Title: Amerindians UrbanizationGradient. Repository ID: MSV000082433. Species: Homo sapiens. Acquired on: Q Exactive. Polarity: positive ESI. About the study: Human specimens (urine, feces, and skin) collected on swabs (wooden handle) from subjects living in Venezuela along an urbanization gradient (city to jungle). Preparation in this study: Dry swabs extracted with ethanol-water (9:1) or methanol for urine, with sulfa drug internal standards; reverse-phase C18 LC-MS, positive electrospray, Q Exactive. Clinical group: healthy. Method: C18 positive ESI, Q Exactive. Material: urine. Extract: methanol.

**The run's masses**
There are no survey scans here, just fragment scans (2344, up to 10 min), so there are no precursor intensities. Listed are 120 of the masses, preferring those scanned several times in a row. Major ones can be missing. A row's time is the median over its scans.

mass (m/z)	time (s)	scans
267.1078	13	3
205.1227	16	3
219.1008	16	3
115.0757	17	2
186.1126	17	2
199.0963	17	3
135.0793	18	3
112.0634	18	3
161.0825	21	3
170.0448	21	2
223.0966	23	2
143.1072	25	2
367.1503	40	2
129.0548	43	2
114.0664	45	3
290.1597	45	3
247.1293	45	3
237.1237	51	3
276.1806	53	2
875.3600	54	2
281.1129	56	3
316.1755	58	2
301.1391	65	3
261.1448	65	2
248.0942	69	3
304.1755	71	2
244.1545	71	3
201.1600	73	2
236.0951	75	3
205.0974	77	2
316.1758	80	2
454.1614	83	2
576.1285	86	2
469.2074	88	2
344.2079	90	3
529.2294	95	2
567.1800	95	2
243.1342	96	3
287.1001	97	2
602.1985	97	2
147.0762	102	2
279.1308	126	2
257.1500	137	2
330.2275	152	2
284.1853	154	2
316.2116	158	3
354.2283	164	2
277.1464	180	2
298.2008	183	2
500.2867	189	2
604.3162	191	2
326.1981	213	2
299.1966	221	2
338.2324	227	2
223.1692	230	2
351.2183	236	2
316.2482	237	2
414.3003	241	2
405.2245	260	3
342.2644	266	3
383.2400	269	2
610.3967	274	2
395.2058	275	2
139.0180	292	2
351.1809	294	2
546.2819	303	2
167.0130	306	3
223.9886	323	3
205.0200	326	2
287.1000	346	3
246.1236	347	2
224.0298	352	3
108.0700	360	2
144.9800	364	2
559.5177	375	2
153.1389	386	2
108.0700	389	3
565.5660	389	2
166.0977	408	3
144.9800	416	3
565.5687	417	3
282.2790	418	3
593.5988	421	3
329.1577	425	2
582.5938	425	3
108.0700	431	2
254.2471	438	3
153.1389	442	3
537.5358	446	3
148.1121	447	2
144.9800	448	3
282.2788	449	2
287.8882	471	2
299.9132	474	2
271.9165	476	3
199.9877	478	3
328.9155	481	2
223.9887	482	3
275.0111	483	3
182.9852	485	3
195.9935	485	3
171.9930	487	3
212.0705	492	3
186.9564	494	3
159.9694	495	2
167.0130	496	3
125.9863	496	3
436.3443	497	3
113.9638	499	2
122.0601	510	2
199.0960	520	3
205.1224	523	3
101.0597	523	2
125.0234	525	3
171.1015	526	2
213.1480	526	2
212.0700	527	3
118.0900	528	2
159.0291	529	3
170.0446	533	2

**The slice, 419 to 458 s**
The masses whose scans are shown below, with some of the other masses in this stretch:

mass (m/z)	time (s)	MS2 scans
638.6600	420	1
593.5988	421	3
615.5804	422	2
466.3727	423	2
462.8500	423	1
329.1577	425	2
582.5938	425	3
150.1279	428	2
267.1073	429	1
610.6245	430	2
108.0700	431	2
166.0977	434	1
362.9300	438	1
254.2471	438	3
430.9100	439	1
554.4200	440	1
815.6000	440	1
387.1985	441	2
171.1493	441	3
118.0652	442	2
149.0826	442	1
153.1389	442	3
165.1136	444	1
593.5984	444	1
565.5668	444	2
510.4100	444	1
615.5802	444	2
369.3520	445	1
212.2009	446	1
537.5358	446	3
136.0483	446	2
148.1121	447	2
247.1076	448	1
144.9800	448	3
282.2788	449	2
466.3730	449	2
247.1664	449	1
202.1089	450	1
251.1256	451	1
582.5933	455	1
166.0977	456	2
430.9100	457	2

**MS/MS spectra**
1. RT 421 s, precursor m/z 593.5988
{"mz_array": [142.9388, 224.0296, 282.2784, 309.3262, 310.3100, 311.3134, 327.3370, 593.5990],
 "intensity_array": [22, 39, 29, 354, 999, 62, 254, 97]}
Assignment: The ion is C38H77N2O2+. Likely class: Fatty Acyls.
Peak formulas, by exact mass: 309.3262 = C20H41N2+; 310.3100 = C20H40NO+; 327.3370 = C20H43N2O+; 593.5990 = C38H77N2O2+ (precursor)

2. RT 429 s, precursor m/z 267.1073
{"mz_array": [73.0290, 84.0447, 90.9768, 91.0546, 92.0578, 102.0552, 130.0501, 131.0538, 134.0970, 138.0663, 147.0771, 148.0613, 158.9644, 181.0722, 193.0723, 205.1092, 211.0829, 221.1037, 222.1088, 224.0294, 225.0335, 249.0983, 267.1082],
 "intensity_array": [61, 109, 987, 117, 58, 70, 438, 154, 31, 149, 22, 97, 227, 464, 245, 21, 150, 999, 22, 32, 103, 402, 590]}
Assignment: [M+H]+ of C11H14N4O4; best candidate, uncertain: 1-(3-carboxypropyl)-3,7-dimethylxanthine, Cn1cnc2c1c(=O)n(CCCC(=O)O)c(=O)n2C. Likely class: Imidazopyrimidines.
Peak formulas, by exact mass: 73.0290 = C3H5O2+; 84.0447 = C4H6NO+; 91.0546 = C7H7+; 102.0552 = C4H8NO2+; 130.0501 = C5H8NO3+; 138.0663 = C6H8N3O+; 148.0613 = C5H10NO4+; 181.0722 = C7H9N4O2+ loss of C4H6O2; 193.0723 = C8H9N4O2+ loss of C3H6O2; 211.0829 = C8H11N4O3+ loss of C3H4O; 221.1037 = C10H13N4O2+ loss of CH2O2; 249.0983 = C11H13N4O3+ loss of H2O; 267.1082 = C11H15N4O4+ (precursor)
Chance of each structure for C11H14N4O4 [M+H]+: 1-(3-carboxypropyl)-3,7-dimethylxanthine, Cn1cnc2c1c(=O)n(CCCC(=O)O)c(=O)n2C, p=0.55; not listed, p=0.45

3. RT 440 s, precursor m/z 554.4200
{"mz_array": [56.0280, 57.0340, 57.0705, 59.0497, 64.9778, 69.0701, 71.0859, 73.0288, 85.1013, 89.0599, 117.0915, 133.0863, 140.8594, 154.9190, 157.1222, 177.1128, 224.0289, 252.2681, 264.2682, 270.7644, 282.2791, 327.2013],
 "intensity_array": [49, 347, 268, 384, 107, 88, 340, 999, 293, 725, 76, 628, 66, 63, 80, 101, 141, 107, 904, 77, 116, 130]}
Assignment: Fragments with one fitting formula: 133.0863 C6H13O3+, 117.0915 C6H13O2+, 89.0599 C4H9O2+, 85.1013 C6H13+, 73.0288 C3H5O2+, 71.0859 C5H11+, 69.0701 C5H9+, 59.0497 C3H7O+, 57.0705 C4H9+, 57.0340 C3H5O+. No formula scored well. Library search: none.

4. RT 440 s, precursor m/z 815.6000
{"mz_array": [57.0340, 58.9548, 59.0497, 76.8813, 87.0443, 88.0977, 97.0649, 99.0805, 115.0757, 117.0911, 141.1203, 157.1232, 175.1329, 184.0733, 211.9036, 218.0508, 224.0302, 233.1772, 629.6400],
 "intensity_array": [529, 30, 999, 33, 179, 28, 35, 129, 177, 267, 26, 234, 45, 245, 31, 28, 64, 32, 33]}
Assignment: Fragments with one fitting formula: 157.1232 C9H17O2+, 117.0911 C6H13O2+, 115.0757 C6H11O2+, 99.0805 C6H11O+, 87.0443 C4H7O2+, 59.0497 C3H7O+, 57.0340 C3H5O+. No formula scored well. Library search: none.

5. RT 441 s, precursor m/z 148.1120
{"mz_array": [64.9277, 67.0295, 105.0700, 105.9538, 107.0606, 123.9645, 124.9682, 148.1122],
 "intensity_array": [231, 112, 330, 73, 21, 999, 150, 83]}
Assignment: The ion is C10H14N+. This scan alone may not settle the call. Some main peaks are unassigned, so the spectrum may be mixed.

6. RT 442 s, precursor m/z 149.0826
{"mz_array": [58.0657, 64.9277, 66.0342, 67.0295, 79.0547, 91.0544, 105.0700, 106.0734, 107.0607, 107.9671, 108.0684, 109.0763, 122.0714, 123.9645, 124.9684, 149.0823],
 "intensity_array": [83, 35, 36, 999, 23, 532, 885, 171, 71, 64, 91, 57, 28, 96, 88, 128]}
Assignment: C7H9N4+; most likely C7H8N4 as [M+H]+. No structure assigned.

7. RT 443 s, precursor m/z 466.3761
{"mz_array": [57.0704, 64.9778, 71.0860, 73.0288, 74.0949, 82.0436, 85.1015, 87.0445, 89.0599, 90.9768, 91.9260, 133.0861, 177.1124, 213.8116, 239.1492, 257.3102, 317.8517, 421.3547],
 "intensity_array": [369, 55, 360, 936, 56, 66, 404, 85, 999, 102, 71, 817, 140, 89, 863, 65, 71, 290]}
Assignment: C24H52NO7+; most likely C24H48O7 as [M+NH4]+. No structure assigned.
Peak formulas, by exact mass: 57.0704 = C4H9+; 71.0860 = C5H11+; 73.0288 = C3H5O2+; 85.1015 = C6H13+; 87.0445 = C4H7O2+; 239.1492 = C10H23O6+; 421.3547 = C23H49O6+ loss of CH3NO
Chance of each structure for C24H48O7 [M+NH4]+: CCCCCCCCCCCCCC(=O)OCCOCCOCCOCCOCCO, p=0.07; CCCCCCCCCCCCCOCCOCCOCCOCCOCCOC=O (in silico), p=0.07; CCCCCCCCCCCCOCCOCCOCCOCCOCCOC(C)=O, p=0.04; not listed, p=0.82

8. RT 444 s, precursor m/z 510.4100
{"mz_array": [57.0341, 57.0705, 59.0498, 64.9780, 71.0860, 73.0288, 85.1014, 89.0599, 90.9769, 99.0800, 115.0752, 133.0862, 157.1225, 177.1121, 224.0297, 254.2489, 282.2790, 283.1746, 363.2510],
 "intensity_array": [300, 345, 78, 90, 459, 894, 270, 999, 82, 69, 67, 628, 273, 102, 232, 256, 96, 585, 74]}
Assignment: Fragments with one fitting formula: 157.1225 C9H17O2+, 133.0862 C6H13O3+, 89.0599 C4H9O2+, 85.1014 C6H13+, 73.0288 C3H5O2+, 71.0860 C5H11+, 59.0498 C3H7O+, 57.0705 C4H9+, 57.0341 C3H5O+. No formula scored well. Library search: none.

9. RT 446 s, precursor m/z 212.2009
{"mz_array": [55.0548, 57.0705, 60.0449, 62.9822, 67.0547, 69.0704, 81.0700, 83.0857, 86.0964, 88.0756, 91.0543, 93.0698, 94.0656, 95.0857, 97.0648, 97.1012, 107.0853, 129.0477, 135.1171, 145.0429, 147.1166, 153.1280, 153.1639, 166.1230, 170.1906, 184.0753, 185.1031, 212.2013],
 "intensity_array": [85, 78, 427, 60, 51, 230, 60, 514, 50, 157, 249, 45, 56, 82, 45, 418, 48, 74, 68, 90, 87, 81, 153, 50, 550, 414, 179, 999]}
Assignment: Losses from the precursor: C2H2O to 170.1906, C3H9N to 153.1280. Candidate ion formulas, none certain: C13H26NO+ 0.57. If right, neutral C13H25NO, [M+H]+. Assuming C13H26NO+: assigned product ions: 170.1906 C11H24N+, 153.1639 C11H21+, 153.1280 C10H17O+, 135.1171 C10H15+, 107.0853 C8H11+, 97.1012 C7H13+, 97.0648 C6H9O+, 95.0857 C7H11+, 94.0656 C6H8N+, 93.0698 C7H9+, 91.0543 C7H7+, 88.0756 C4H10NO+, 86.0964 C5H12N+, 83.0857 C6H11+, 81.0700 C6H9+, 69.0704 C5H9+, 67.0547 C5H7+, 60.0449 C2H6NO+, 57.0705 C4H9+, 55.0548 C4H7+. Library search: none.

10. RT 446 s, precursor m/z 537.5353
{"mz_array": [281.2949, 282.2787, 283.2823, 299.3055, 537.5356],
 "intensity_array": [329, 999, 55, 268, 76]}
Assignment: [M+H]+ of C34H68N2O2; a weak lead is N-[2-(hexadecanoylamino)ethyl]hexadecanamide, CCCCCCCCCCCCCCCC(=O)NCCNC(=O)CCCCCCCCCCCCCCC or something close to it. Likely class: Fatty Acyls.
Peak formulas, by exact mass: 281.2949 = C18H37N2+; 282.2787 = C18H36NO+; 299.3055 = C18H39N2O+; 537.5356 = C34H69N2O2+ (precursor)

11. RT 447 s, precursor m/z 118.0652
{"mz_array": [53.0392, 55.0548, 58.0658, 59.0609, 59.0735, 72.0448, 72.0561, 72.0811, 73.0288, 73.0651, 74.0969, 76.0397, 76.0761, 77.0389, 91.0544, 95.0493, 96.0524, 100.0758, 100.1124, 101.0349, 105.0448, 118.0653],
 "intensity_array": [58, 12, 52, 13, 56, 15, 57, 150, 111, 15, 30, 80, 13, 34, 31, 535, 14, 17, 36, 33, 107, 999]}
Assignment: The ion is C8H8N+.

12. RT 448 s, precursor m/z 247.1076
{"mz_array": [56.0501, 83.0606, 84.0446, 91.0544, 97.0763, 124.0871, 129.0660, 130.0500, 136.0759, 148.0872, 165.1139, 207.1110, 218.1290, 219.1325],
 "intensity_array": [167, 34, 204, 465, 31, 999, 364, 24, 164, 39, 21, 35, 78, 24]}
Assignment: [M+H]+ of C13H14N2O3, probably Antineoplaston A10, O=C1CCC(NC(=O)Cc2ccccc2)C(=O)N1.
Peak formulas, by exact mass: 56.0501 = C3H6N+; 84.0446 = C4H6NO+; 91.0544 = C7H7+ benzyl/tropylium; 129.0660 = C5H9N2O2+ (piece *NC1CCC(=O)NC1=O); 136.0759 = C8H10NO+ (piece *NC(=O)Cc1ccccc1)
Chance of each structure: Antineoplaston A10, O=C1CCC(NC(=O)Cc2ccccc2)C(=O)N1 as [M+H]+, p=0.77; Phenylacetylglutamine, NC(=O)CCC(NC(=O)Cc1ccccc1)C(=O)O as [M+H-H2O]+, p=0.14; not listed, p=0.09

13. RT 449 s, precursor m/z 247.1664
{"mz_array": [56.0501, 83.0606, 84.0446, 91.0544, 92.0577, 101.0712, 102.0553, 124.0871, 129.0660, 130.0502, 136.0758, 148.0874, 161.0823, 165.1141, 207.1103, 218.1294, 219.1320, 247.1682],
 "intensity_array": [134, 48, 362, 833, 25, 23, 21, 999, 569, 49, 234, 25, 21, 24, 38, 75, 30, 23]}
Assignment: Best ion formula, uncertain: C11H23N2O4+. This spectrum alone may not be enough to confirm it.
Peak formulas, by exact mass: 56.0501 = C3H6N+; 83.0606 = C4H7N2+; 84.0446 = C4H6NO+; 91.0544 = C7H7+; 129.0660 = C5H9N2O2+; 130.0502 = C5H8NO3+; 136.0758 = C8H10NO+; 247.1682 = C11H23N2O4+ (precursor)

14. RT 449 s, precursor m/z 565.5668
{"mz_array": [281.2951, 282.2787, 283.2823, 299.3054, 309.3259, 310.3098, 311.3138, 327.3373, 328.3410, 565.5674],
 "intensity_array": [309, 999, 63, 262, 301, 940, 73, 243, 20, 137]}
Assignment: [M+H]+ of C36H72N2O2; probably N-[2-(hexadecanoylamino)ethyl]octadecanamide, CCCCCCCCCCCCCCCCCC(=O)NCCNC(=O)CCCCCCCCCCCCCCC or a near isomer. Likely class: Fatty Acyls.
Peak formulas, by exact mass: 281.2951 = C18H37N2+; 282.2787 = C18H36NO+; 299.3054 = C18H39N2O+; 309.3259 = C20H41N2+; 310.3098 = C20H40NO+; 327.3373 = C20H43N2O+; 565.5674 = C36H73N2O2+ (precursor)

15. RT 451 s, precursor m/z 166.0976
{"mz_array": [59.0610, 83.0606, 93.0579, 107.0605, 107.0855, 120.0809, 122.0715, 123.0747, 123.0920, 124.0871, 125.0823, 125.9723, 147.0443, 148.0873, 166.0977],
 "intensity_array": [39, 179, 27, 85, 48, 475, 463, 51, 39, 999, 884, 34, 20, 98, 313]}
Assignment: C8H12N3O+; most likely C8H11N3O as [M+H]+. No structure assigned.
Peak formulas, by exact mass: 83.0606 = C4H7N2+ loss of C4H5NO; 107.0605 = C6H7N2+ loss of C2H5NO; 122.0715 = C6H8N3+ loss of C2H4O; 124.0871 = C6H10N3+ loss of C2H2O; 148.0873 = C8H10N3+ loss of H2O; 166.0977 = C8H12N3O+ (precursor)
Chance of each structure for C8H11N3O [M+H]+: N-[(2-methylpyrimidin-4-yl)methyl]acetamide, CC(=O)NCc1ccnc(C)n1, p=0.05; CC(=O)Cc1cnc(C)nc1N (in silico), p=0.05; Cc1ncc(CCC=O)c(N)n1 (in silico), p=0.03; not listed, p=0.87

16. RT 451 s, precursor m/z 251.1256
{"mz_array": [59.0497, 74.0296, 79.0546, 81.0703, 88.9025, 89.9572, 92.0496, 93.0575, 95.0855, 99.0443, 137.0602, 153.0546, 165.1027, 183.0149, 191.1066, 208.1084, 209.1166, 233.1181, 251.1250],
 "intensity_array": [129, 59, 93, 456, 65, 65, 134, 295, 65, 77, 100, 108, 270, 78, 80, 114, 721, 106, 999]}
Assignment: Best ion formula, uncertain: C12H20NaO4+. This spectrum alone may not be enough to confirm it.
Peak formulas, by exact mass: 59.0497 = C3H7O+; 79.0546 = C6H7+; 81.0703 = C6H9+; 95.0855 = C7H11+; 99.0443 = C5H7O2+; 137.0602 = C8H9O2+; 153.0546 = C8H9O3+; 191.1066 = C12H15O2+; 209.1166 = C12H17O3+; 251.1250 = C12H20NaO4+ (precursor)

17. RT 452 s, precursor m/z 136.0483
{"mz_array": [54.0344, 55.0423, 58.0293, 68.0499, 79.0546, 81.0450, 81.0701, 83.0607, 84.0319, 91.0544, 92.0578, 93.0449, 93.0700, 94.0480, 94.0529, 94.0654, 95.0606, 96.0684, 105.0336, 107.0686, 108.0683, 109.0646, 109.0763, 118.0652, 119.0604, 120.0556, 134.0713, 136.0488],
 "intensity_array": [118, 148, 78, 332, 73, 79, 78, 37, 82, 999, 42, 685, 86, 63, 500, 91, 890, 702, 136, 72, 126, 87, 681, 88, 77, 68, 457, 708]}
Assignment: The ion is C4H7N3NaO+. Another ion of the same compound would help confirm this. Some main peaks are unassigned, so the spectrum may be mixed.

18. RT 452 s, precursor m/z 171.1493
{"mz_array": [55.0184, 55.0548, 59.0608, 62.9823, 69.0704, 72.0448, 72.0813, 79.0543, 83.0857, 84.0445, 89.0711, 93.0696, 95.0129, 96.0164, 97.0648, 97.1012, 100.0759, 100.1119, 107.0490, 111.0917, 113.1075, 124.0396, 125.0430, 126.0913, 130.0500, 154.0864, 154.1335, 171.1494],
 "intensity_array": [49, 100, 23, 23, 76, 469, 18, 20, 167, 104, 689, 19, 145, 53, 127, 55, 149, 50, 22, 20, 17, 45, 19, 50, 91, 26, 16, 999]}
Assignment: [M+H]+ of C9H18N2O; a weak lead is 3-Cyclohexyl-1,1-dimethylurea, CN(C)C(=O)NC1CCCCC1 or something close to it.
Peak formulas, by exact mass: 55.0184 = C3H3O+; 55.0548 = C4H7+; 69.0704 = C5H9+; 72.0448 = C3H6NO+ loss of C6H13N; 83.0857 = C6H11+ loss of C3H8N2O; 84.0445 = C4H6NO+ loss of C5H13N; 89.0711 = C3H9N2O+ loss of C6H10; 97.0648 = C6H9O+ loss of C3H10N2; 97.1012 = C7H13+ loss of C2H6N2O; 100.0759 = C5H10NO+ loss of C4H9N; 100.1119 = C6H14N+ loss of C3H5NO; 126.0913 = C7H12NO+ loss of C2H7N; 171.1494 = C9H19N2O+ (precursor)
Chance of each structure for C9H18N2O [M+H]+: 3-Cyclohexyl-1,1-dimethylurea, CN(C)C(=O)NC1CCCCC1, p=0.45; not listed, p=0.55

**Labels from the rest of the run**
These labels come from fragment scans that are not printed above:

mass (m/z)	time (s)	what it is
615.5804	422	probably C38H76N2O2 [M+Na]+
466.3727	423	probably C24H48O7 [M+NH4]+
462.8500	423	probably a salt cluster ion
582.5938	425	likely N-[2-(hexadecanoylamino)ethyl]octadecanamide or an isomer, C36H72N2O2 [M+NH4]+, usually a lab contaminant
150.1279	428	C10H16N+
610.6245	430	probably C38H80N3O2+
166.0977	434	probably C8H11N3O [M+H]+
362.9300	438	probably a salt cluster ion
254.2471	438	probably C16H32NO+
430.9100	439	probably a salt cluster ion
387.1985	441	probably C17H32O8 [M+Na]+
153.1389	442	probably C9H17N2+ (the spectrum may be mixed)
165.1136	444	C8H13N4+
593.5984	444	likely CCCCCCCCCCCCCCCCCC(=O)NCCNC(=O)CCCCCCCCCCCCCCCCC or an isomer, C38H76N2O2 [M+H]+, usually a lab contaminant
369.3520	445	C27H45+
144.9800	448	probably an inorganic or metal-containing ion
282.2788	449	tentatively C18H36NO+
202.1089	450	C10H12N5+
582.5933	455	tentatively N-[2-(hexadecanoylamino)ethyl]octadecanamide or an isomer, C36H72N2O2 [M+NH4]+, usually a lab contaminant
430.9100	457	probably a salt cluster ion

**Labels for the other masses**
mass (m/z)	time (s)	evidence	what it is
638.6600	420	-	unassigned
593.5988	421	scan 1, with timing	probably [M+H]+ of the molecule that gives 615.5804 (C38H76N2O2)
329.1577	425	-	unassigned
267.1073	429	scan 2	tentatively 1-(3-carboxypropyl)-3,7-dimethylxanthine, C11H14N4O4 [M+H]+
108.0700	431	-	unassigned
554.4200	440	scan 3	unassigned
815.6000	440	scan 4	unassigned
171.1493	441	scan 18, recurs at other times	tentatively 3-Cyclohexyl-1,1-dimethylurea or an isomer, C9H18N2O [M+H]+ (perhaps background, or a peak's tail)
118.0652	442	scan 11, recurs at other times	probably C8H8N+ (perhaps background, or a peak's tail)
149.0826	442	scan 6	probably C7H8N4 [M+H]+
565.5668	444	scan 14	likely N-[2-(hexadecanoylamino)ethyl]octadecanamide or an isomer, C36H72N2O2 [M+H]+, usually a lab contaminant
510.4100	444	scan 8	unassigned
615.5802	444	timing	probably [M+Na]+ of the molecule that gives 593.5984 (C38H76N2O2), usually a lab contaminant
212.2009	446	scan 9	unassigned
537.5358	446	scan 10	tentatively N-[2-(hexadecanoylamino)ethyl]hexadecanamide or an isomer, C34H68N2O2 [M+H]+, usually a lab contaminant
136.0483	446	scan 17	probably C4H7N3NaO+ (the spectrum may be mixed)
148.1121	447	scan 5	probably C10H14N+ (the spectrum may be mixed)
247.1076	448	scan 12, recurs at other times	likely Antineoplaston A10, C13H14N2O3 [M+H]+ (perhaps background, or a peak's tail)
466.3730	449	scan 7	probably C24H48O7 [M+NH4]+
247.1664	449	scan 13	tentatively C11H23N2O4+
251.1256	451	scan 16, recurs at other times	tentatively C12H20NaO4+ (perhaps background, or a peak's tail)
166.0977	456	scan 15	probably C8H11N3O [M+H]+

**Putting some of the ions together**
- At 422 s, 2 masses probably come from one molecule, C38H76N2O2: 615.5804 [M+Na]+ and 593.5988 [M+H]+.
- At 444 s, 2 masses probably come from one molecule, likely CCCCCCCCCCCCCCCCCC(=O)NCCNC(=O)CCCCCCCCCCCCCCCCC or an isomer (C38H76N2O2), usually a lab contaminant: 593.5984 [M+H]+ and 615.5802 [M+Na]+.